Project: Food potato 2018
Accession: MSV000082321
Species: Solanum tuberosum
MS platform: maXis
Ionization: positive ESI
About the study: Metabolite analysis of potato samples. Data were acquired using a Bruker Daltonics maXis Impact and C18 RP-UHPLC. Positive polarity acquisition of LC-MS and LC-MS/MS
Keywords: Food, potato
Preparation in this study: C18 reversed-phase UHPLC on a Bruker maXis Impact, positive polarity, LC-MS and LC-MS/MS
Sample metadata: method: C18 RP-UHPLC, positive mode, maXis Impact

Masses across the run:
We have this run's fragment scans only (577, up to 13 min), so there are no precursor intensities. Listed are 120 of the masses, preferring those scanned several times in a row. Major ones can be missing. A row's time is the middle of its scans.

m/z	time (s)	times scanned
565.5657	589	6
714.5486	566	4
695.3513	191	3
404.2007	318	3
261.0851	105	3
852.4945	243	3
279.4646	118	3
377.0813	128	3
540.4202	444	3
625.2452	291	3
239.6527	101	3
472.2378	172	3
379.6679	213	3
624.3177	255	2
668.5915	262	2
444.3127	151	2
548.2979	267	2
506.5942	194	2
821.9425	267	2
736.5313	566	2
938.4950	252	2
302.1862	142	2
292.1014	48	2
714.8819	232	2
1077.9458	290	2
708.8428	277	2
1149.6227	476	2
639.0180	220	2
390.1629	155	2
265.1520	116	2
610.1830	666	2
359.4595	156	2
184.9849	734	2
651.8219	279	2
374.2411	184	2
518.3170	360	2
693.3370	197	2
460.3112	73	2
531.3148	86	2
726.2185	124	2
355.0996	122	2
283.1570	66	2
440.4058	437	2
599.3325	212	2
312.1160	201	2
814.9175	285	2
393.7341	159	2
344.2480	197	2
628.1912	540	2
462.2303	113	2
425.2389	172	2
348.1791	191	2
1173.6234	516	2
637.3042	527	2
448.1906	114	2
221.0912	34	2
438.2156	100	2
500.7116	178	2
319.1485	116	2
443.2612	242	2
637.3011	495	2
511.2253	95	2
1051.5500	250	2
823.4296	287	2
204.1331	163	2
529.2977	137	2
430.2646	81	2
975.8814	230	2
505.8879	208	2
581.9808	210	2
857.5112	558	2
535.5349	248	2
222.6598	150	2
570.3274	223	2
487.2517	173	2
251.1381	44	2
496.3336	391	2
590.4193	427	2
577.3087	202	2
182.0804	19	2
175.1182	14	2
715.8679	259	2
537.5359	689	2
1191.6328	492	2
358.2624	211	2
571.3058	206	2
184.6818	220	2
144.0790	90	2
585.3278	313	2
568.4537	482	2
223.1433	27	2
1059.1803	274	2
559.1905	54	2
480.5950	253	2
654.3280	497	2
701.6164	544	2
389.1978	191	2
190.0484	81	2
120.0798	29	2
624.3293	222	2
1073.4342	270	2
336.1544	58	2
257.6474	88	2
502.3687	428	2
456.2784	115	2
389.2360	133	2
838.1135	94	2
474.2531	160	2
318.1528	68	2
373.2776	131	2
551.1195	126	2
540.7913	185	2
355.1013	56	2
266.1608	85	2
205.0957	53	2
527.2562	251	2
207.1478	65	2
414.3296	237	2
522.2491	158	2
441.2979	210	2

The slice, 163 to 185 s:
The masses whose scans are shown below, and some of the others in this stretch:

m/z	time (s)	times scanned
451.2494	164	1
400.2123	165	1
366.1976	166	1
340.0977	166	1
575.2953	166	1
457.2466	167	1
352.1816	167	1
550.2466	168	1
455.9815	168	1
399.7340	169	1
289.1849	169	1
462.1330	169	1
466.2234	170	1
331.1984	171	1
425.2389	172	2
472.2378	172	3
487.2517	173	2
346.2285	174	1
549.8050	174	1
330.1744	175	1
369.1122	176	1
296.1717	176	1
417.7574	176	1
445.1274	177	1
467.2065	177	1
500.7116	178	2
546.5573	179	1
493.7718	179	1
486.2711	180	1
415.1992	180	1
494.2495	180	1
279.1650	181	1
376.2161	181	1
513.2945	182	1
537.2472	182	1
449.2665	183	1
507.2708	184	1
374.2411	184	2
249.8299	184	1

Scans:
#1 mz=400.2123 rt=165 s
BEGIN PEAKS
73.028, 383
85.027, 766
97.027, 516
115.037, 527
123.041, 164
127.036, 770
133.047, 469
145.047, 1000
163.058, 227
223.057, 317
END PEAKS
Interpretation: Likely formula C16H30O10 ([M+NH4]+, ion C16H34NO10+). Confidence 0.98.
Candidates for C16H30O10 [M+NH4]+, with the chance of each:
CCCCCOC1OC(COC2OCC(O)C(O)C2O)C(O)C(O)C1O (in silico): 8%
CC(C)CCOC1OC(COC2OCC(O)C(O)C2O)C(O)C(O)C1O: 4%
something else: 88%
Peak formulas, by exact mass:
73.028 = C3H5O2+
85.027 = C4H5O2+
97.027 = C5H5O2+
115.037 = C5H7O3+
127.036 = C6H7O3+
133.047 = C5H9O4+
145.047 = C6H9O4+
163.058 = C6H11O5+

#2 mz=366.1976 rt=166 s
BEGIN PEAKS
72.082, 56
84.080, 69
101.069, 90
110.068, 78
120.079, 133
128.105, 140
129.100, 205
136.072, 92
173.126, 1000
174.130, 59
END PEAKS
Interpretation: Low-mass fragments fit 101.069 C4H9N2O+, 84.080 C5H10N+.

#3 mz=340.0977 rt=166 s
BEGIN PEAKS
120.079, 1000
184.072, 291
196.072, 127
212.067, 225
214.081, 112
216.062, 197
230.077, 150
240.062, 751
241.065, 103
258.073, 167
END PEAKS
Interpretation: Tentatively O=C(O)CC(O)(CC(=O)O)C(=O)NC(Cc1ccccc1)C(=O)O or a related isomer (C15H17NO8, [M+H]+). Confidence 0.50. Likely class: Carboxylic acids and derivatives. A better scan would help confirm this.
Candidates for C15H17NO8 [M+H]+, with the chance of each:
O=C(O)CC(O)(CC(=O)O)C(=O)NC(Cc1ccccc1)C(=O)O: 33%
O=C(O)CC(O)(CC(=O)NC(Cc1ccccc1)C(=O)O)C(=O)O: 20%
something else: 47%
Peak formulas, by exact mass:
196.072 = C13H10NO+
212.067 = C13H10NO2+
216.062 = C12H10NO3+
230.077 = C13H12NO3+
240.062 = C14H10NO3+
258.073 = C14H12NO4+

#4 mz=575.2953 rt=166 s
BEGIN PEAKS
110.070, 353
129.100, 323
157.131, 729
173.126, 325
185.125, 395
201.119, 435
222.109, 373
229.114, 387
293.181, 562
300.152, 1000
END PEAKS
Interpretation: Likely formula C24H42N6O10 ([M+H]+, ion C24H43N6O10+). Confidence 0.89. Likely class: Polypeptides. A better scan would help confirm this.
Peak formulas, by exact mass:
110.070 = C5H8N3+
157.131 = C8H17N2O+
300.152 = C13H22N3O5+

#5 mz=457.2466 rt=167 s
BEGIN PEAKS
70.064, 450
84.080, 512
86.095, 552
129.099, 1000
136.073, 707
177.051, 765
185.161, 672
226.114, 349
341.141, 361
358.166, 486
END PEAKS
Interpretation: Low-mass fragments fit 86.095 C5H12N+, 84.080 C5H10N+, 70.064 C4H8N+.

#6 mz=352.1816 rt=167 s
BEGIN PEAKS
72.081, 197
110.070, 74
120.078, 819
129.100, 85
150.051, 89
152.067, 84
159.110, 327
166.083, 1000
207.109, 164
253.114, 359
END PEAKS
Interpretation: Tentatively Val-Ser-Phe, CC(C)C(N)C(=O)NC(CO)C(=O)NC(Cc1ccccc1)C(=O)O or a related isomer (C17H25N3O5, [M+H]+). Confidence 0.54. Likely class: Polypeptides.
Peak formulas, by exact mass:
72.081 = C4H10N+
110.070 = C5H8N3+
159.110 = C7H15N2O2+
166.083 = C9H12NO2+
253.114 = C12H17N2O4+ (C5H9NO lost)

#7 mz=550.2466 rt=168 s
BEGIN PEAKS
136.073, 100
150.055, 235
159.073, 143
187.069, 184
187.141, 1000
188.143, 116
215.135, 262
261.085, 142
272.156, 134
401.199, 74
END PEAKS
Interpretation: Likely formula C22H39N5O9S ([M+H]+, ion C22H40N5O9S+). Confidence 0.99.
Peak formulas, by exact mass:
187.069 = C7H11N2O4+

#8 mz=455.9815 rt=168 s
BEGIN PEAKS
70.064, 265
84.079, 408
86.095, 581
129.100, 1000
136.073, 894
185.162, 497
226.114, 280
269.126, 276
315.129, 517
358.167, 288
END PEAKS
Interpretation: Low-mass fragments fit 86.095 C5H12N+, 84.079 C5H10N+, 70.064 C4H8N+.

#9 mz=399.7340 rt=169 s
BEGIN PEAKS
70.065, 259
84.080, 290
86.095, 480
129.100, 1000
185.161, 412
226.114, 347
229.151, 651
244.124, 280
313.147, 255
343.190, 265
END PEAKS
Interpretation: Low-mass fragments fit 86.095 C5H12N+, 84.080 C5H10N+, 70.065 C4H8N+.

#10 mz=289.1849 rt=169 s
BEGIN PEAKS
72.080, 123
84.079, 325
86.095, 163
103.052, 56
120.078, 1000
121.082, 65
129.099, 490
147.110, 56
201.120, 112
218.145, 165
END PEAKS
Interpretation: Low-mass fragments fit 147.110 C6H15N2O2+, 86.095 C5H12N+, 84.079 C5H10N+, 72.080 C4H10N+. Candidate ion formulas, none certain: C12H25N4O4+, score 0.25.

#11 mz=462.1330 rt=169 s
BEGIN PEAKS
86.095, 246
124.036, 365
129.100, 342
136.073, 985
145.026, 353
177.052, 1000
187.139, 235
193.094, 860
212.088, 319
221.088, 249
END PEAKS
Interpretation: Likely formula C22H23NO10 ([M+H]+, ion C22H24NO10+). Confidence 0.88. Likely class: Cinnamic acids and derivatives. A better scan would help confirm this.
Candidates for C22H23NO10 [M+H]+, with the chance of each:
COc1cc(C=CC(=O)OCC2OC(OC(=O)c3cccnc3)C(O)C(O)C2O)ccc1O (in silico): 8%
COc1cc(C=CC(=O)OCC2OC([n+]3cccc(C(=O)[O-])c3)C(O)C(O)C2O)ccc1O (in silico): 4%
something else: 88%
Peak formulas, by exact mass:
86.095 = C5H12N+
136.073 = C8H10NO+
145.026 = C9H5O2+
177.052 = C10H9O3+

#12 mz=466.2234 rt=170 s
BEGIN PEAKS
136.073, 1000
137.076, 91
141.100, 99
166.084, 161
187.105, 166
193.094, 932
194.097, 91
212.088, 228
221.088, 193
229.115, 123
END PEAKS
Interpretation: Likely formula C21H31N5O7 ([M+H]+, ion C21H32N5O7+). Confidence 0.87. Likely class: Polypeptides. A better scan would help confirm this.
Peak formulas, by exact mass:
166.084 = C9H12NO2+
229.115 = C10H17N2O4+

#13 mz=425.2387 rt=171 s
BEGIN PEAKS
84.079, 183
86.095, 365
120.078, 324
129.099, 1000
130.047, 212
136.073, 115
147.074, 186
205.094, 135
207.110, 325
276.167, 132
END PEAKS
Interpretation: Low-mass fragments fit 147.074 C5H11N2O3+, 86.095 C5H12N+, 84.079 C5H10N+.

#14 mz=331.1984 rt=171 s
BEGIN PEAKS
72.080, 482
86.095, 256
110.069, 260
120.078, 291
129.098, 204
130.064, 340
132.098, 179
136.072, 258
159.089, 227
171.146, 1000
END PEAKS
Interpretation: Low-mass fragments fit 130.064 C9H8N+, 86.095 C5H12N+, 72.080 C4H10N+.

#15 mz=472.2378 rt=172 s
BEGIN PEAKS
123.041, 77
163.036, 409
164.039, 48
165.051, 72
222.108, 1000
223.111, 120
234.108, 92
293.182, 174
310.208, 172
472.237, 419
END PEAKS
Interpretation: [M+H]+ of C25H33N3O6; best candidate, uncertain: O=C(C=Cc1ccc(O)c(O)c1)NCCCCNCCCNC(=O)CCc1ccc(O)c(O)c1. Confidence 0.61. Likely class: Phenols.
Candidates for C25H33N3O6 [M+H]+, with the chance of each:
O=C(C=Cc1ccc(O)c(O)c1)NCCCCNCCCNC(=O)CCc1ccc(O)c(O)c1: 61%
something else: 39%
Peak formulas, by exact mass:
293.182 = C16H25N2O3+
310.208 = C16H28N3O3+
472.237 = precursor

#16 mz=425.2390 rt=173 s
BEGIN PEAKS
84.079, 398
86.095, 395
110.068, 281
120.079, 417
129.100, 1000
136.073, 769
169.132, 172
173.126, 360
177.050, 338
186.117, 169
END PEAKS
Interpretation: Low-mass fragments fit 86.095 C5H12N+, 84.079 C5H10N+.

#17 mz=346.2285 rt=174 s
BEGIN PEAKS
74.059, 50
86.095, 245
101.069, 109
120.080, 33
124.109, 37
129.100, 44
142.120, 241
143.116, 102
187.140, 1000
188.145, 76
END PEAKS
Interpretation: Likely formula C16H31N3O5 ([M+H]+, ion C16H32N3O5+). Confidence 1.00. Likely class: Polypeptides.
Candidates for C16H31N3O5 [M+H]+, with the chance of each:
Thr-Ile-Leu, CCC(C)C(NC(=O)C(N)C(C)O)C(=O)NC(CC(C)C)C(=O)O: 10%
Thr-Ile-Ile, CCC(C)C(NC(=O)C(NC(=O)C(N)C(C)O)C(C)CC)C(=O)O: 8%
Thr-Leu-Ile, CCC(C)C(NC(=O)C(CC(C)C)NC(=O)C(N)C(C)O)C(=O)O: 5%
Thr-Leu-Leu, CC(C)CC(NC(=O)C(CC(C)C)NC(=O)C(N)C(C)O)C(=O)O: 4%
something else: 73%
Peak formulas, by exact mass:
74.059 = C3H8NO+
86.095 = C5H12N+
101.069 = C4H9N2O+
142.120 = C8H16NO+
143.116 = C7H15N2O+
187.140 = C9H19N2O2+

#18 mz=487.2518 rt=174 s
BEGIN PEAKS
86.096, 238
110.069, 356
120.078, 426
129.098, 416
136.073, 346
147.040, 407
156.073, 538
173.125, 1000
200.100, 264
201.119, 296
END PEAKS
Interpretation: Low-mass fragments fit 86.096 C5H12N+.

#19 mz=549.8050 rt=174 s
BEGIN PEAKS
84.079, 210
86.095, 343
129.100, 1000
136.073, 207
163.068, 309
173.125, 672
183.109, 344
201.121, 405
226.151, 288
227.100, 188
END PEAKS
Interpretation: Low-mass fragments fit 86.095 C5H12N+, 84.079 C5H10N+.

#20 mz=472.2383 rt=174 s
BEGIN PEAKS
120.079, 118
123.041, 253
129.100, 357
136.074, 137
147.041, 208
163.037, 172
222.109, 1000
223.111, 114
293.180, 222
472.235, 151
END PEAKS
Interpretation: [M+H]+ of C25H33N3O6; best candidate, uncertain: O=C(C=Cc1ccc(O)c(O)c1)NCCCCNCCCNC(=O)CCc1ccc(O)c(O)c1. A better scan would help confirm this. Confidence 0.54.
Candidates for C25H33N3O6 [M+H]+, with the chance of each:
O=C(C=Cc1ccc(O)c(O)c1)NCCCCNCCCNC(=O)CCc1ccc(O)c(O)c1: 54%
something else: 46%
Peak formulas, by exact mass:
136.074 = C8H10NO+
163.037 = C9H7O3+
222.109 = C12H16NO3+
472.235 = precursor

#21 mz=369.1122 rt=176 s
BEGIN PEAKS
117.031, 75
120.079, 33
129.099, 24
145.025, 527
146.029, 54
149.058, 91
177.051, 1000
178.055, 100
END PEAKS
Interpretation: Best ion formula, uncertain: C17H21O9+. A better scan would help confirm this. Much of the strong signal is not assigned to this ion.

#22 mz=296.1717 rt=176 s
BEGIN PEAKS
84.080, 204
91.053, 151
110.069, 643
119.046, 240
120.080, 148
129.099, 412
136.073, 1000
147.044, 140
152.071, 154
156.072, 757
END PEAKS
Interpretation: Low-mass fragments fit 84.080 C5H10N+.

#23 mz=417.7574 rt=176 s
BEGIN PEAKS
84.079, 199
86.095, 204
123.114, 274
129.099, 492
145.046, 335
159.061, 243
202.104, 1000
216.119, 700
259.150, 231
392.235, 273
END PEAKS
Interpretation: Low-mass fragments fit 86.095 C5H12N+, 84.079 C5H10N+.

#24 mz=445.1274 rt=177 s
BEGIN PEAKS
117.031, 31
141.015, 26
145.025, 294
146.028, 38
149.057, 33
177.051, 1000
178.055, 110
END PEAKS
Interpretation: Likely formula C19H24O12 ([M+H]+, ion C19H25O12+). Confidence 0.90. Likely class: Organooxygen compounds. A better scan would help confirm this.
Peak formulas, by exact mass:
177.051 = C10H9O3+

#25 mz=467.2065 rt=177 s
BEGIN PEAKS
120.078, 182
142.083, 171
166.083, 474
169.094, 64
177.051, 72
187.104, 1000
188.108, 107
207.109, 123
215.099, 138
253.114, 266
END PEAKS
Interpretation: Likely formula C21H30N4O8 ([M+H]+, ion C21H31N4O8+). Confidence 0.87. Likely class: Polypeptides. A better scan would help confirm this.
Candidates for C21H30N4O8 [M+H]+, with the chance of each:
CC(C)C(NC(=O)C(N)CC(=O)O)C(=O)NC(CO)C(=O)NC(Cc1ccccc1)C(=O)O (in silico): 13%
something else: 87%
Peak formulas, by exact mass:
169.094 = C8H13N2O2+
207.109 = C11H15N2O2+
215.099 = C9H15N2O4+

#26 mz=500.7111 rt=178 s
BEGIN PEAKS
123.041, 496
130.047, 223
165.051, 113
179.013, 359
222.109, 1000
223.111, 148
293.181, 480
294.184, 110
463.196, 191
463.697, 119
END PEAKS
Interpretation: No annotation.

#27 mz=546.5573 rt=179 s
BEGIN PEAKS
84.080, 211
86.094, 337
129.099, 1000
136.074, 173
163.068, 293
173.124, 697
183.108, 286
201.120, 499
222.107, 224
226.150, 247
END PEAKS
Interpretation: Low-mass fragments fit 86.094 C5H12N+, 84.080 C5H10N+.

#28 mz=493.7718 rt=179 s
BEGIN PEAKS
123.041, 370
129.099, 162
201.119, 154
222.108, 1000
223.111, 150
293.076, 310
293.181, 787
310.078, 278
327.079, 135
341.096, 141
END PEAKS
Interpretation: Unassigned.

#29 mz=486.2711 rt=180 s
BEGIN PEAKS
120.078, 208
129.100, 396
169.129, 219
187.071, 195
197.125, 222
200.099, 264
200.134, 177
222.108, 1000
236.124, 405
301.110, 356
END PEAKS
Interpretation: No confident match or formula.

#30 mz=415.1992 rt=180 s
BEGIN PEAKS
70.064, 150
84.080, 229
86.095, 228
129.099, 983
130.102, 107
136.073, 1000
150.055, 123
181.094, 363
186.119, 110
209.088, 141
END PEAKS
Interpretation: Best ion formula, uncertain: C21H27N4O5+. The call may need more than this one scan. Confidence 0.56.
Peak formulas, by exact mass:
70.064 = C4H8N+
84.080 = C5H10N+
86.095 = C5H12N+
150.055 = C8H8NO2+
181.094 = C9H13N2O2+
209.088 = C5H13N4O5+

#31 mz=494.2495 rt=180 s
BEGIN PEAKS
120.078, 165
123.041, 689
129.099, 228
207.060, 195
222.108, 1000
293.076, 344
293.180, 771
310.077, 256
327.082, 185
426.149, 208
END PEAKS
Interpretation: Unknown.

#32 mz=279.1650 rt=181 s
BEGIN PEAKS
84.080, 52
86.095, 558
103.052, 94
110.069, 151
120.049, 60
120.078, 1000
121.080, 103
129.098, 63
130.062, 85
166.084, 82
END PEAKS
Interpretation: Low-mass fragments fit 86.095 C5H12N+, 84.080 C5H10N+.

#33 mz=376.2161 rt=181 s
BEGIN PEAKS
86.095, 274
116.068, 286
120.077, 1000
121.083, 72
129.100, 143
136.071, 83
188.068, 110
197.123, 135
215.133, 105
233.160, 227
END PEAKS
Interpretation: Low-mass fragments fit 116.068 C5H10NO2+, 86.095 C5H12N+.

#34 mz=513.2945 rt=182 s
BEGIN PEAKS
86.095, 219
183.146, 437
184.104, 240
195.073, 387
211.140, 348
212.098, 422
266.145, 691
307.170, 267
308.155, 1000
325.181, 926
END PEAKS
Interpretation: Likely formula C23H40N6O7 ([M+H]+, ion C23H41N6O7+). Confidence 0.98.
Peak formulas, by exact mass:
86.095 = C5H12N+
211.140 = C6H19N4O4+

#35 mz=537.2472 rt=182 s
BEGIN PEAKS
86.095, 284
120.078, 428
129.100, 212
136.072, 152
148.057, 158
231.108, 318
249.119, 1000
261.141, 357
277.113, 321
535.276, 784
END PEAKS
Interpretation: Likely formula C25H36N4O9 ([M+H]+, ion C25H37N4O9+). Confidence 0.93. Likely class: Polypeptides. A better scan would help confirm this.
Peak formulas, by exact mass:
86.095 = C5H12N+
261.141 = C11H21N2O5+
277.113 = C9H17N4O6+

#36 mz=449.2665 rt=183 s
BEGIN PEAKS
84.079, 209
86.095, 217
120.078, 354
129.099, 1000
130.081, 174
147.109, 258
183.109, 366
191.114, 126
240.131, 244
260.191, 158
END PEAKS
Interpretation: Low-mass fragments fit 86.095 C5H12N+, 84.079 C5H10N+.

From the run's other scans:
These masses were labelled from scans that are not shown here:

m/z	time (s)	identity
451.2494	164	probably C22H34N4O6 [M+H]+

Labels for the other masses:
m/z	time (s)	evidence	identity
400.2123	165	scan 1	probably C16H30O10 [M+NH4]+
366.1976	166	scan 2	no label
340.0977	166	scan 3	tentatively O=C(O)CC(O)(CC(=O)O)C(=O)NC(Cc1ccccc1)C(=O)O or an isomer, C15H17NO8 [M+H]+
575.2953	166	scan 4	probably C24H42N6O10 [M+H]+
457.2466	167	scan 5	no label
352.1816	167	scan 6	tentatively Val-Ser-Phe or an isomer, C17H25N3O5 [M+H]+
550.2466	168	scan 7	probably C22H39N5O9S [M+H]+
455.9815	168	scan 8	no label
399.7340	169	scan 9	no label
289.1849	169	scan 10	no label
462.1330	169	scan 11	probably C22H23NO10 [M+H]+
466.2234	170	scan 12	probably C21H31N5O7 [M+H]+
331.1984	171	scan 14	no label
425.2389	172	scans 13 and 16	no label
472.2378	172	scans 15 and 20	tentatively O=C(C=Cc1ccc(O)c(O)c1)NCCCCNCCCNC(=O)CCc1ccc(O)c(O)c1, C25H33N3O6 [M+H]+
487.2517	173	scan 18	no label
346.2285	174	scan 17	probably C16H31N3O5 [M+H]+
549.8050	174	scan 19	no label
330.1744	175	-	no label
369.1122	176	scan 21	tentatively C17H21O9+ (the spectrum may be mixed)
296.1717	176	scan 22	no label
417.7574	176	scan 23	no label
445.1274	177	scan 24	probably C19H24O12 [M+H]+
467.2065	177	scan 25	probably C21H30N4O8 [M+H]+
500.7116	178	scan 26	no label
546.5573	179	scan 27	no label
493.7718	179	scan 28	no label
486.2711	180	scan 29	no label
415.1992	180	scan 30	tentatively C21H27N4O5+
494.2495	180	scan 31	no label
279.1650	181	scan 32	no label
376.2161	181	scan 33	no label
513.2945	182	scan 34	probably C23H40N6O7 [M+H]+
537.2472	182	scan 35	probably C25H36N4O9 [M+H]+
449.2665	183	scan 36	no label
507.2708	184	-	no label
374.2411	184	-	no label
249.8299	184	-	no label